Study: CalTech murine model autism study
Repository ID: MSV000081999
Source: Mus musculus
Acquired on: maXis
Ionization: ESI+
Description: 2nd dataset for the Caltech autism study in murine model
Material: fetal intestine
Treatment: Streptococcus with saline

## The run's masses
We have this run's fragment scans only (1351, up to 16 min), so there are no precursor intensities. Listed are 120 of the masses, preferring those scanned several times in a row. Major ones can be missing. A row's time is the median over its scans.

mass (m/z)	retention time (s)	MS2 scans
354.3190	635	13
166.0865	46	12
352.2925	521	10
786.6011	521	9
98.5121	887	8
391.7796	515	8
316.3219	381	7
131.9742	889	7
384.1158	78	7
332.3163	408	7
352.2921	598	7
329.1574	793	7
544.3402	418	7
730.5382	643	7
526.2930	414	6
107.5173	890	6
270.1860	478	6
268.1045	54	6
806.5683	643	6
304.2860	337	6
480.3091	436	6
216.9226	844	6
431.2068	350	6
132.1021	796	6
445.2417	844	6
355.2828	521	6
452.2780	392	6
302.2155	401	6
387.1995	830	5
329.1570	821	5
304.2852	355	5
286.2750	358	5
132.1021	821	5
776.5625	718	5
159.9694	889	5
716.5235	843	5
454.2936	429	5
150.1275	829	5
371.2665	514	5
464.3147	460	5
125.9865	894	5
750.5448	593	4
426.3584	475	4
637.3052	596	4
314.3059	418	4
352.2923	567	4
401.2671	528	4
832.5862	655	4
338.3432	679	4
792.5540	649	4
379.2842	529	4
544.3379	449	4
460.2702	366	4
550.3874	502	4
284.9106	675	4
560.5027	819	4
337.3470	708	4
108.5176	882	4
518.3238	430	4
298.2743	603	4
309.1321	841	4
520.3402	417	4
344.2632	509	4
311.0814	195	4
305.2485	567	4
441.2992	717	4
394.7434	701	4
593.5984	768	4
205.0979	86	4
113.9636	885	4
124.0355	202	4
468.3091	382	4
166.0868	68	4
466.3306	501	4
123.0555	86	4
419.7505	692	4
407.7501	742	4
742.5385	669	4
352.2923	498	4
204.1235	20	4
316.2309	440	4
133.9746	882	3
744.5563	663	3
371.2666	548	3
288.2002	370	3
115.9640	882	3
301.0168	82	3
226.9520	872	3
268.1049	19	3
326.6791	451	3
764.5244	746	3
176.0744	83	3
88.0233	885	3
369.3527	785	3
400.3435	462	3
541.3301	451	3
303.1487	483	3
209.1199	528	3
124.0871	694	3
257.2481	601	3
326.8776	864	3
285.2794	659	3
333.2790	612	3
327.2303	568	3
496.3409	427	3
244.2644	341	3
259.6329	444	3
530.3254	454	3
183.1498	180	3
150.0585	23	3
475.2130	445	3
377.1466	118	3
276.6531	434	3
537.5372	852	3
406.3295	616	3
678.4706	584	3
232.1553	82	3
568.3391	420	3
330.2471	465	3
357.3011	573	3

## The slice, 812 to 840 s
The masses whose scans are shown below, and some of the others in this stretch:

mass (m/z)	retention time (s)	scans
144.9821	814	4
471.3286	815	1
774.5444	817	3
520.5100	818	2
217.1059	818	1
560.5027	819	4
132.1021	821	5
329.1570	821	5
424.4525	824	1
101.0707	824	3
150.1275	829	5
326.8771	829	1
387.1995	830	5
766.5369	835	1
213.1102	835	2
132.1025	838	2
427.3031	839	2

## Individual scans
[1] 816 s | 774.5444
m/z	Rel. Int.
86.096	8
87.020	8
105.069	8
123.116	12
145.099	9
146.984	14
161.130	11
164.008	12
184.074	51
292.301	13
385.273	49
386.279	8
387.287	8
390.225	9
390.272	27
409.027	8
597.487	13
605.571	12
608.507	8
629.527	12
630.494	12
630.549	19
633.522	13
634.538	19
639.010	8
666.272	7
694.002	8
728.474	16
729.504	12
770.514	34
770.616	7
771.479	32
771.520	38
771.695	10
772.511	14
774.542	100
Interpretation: Best ion formula, uncertain: C45H77NO7P+.

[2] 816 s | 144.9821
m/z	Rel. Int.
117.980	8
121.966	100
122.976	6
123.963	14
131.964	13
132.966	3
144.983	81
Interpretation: Reads as inorganic or metal-containing ion.

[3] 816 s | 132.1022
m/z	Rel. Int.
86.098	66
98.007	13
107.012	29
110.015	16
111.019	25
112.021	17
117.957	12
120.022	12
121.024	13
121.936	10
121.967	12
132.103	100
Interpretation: Composition C6H14NO2+; not identified further.

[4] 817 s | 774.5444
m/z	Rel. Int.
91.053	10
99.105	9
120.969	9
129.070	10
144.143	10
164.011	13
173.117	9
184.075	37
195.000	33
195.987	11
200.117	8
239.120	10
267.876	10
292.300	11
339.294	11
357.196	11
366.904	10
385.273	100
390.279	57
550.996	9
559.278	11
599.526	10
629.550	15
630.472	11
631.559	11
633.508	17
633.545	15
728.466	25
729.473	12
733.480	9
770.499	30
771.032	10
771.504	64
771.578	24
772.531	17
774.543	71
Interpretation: Best ion formula, uncertain: C45H77NO7P+.

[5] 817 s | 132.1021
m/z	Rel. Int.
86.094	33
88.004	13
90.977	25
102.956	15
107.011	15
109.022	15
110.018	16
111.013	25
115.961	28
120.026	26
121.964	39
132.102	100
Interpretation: Best ion formula, uncertain: C6H14NO2+. Much of the strong signal is not assigned to this ion.

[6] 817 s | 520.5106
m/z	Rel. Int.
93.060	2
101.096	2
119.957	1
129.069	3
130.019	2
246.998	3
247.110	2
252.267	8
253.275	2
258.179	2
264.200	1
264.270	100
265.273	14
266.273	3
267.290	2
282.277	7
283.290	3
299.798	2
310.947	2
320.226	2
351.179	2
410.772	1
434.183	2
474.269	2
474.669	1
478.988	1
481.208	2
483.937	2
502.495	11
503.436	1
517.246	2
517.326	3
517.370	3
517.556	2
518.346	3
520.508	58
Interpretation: Best ion formula, uncertain: C34H66NO2+. This scan alone may not settle the call.

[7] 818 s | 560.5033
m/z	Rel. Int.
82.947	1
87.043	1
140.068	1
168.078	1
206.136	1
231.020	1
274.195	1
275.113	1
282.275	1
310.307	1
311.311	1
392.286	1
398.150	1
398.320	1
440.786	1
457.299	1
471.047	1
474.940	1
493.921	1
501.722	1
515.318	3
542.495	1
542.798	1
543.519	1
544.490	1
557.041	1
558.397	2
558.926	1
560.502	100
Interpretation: Composition C34H67NNaO3+; not identified further. This ion alone may not settle the call.

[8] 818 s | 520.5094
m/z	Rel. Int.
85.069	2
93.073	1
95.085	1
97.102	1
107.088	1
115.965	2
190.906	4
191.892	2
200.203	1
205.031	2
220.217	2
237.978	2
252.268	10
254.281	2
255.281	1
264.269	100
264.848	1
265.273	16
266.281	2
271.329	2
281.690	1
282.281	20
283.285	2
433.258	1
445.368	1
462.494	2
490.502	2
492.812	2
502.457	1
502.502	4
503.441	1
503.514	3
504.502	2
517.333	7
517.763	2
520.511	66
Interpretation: Fragments are those of a ceramide. Mass fits Cer 18:1;O2/16:0, C34H67NO3, as [M+H-H2O]+.
Assigned peaks:
  252.268 C17H34N+
  264.269 C18H34N+
  520.511 C34H66NO2+ precursor

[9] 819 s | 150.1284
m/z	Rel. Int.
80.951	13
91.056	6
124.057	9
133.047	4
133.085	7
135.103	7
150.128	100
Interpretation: Best ion formula, uncertain: C10H16N+. This scan alone may not settle the call.

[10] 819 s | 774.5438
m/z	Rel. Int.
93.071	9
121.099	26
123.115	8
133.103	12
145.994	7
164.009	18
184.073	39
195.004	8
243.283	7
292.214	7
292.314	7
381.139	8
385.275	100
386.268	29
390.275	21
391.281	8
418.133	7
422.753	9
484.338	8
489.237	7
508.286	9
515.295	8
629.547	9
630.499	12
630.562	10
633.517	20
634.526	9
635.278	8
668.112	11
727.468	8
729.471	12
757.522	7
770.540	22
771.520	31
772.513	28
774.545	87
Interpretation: Composition C45H77NO7P+; not identified further.
Assigned peaks:
  93.071 C7H9+
  184.073 C5H15NO4P+
  195.004 C5H8O6P+
  385.275 C28H35N+•
  386.268 C24H36NO3+
  390.275 C20H41NO4P+
  484.338 C23H51NO7P+
  630.499 C39H69NO3P+ (loss of C6H8O4)
  630.562 C44H72NO+ (loss of CH5O6P)
  774.545 C45H77NO7P+ precursor

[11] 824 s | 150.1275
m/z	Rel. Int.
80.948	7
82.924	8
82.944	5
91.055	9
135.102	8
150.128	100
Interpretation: Composition C10H16N+; not identified further. This scan alone may not settle the call.

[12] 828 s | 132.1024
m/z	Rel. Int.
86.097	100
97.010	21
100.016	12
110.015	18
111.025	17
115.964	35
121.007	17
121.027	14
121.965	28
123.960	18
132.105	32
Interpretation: Composition C6H14NO2+; not identified further. This scan alone may not settle the call. Much of the strong signal is not assigned to this ion.

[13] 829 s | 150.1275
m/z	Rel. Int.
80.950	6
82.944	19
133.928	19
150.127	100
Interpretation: Composition C10H16N+; not identified further. This scan alone may not settle the call.

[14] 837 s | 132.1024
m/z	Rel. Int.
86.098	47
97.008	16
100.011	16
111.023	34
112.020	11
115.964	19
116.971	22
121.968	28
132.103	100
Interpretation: Composition C6H14NO2+; not identified further.

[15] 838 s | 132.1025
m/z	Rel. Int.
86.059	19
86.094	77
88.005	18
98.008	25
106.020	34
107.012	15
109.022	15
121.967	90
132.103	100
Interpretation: Composition C6H14NO2+; not identified further. This scan alone may not settle the call.

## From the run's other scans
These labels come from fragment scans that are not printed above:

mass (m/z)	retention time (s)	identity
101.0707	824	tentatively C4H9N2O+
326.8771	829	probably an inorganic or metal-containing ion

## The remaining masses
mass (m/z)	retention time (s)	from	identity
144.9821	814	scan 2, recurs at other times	probably an inorganic or metal-containing ion (perhaps background, or a peak's tail)
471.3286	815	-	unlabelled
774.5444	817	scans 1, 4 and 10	tentatively C45H77NO7P+
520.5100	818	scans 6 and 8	Cer 18:1;O2/16:0, C34H67NO3 [M+H-H2O]+
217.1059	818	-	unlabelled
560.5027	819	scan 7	probably C34H67NNaO3+
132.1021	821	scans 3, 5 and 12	probably C6H14NO2+
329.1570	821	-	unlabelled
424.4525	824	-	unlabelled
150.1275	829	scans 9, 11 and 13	tentatively C10H16N+
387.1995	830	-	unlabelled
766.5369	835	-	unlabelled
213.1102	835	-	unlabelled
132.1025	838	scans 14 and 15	probably C6H14NO2+
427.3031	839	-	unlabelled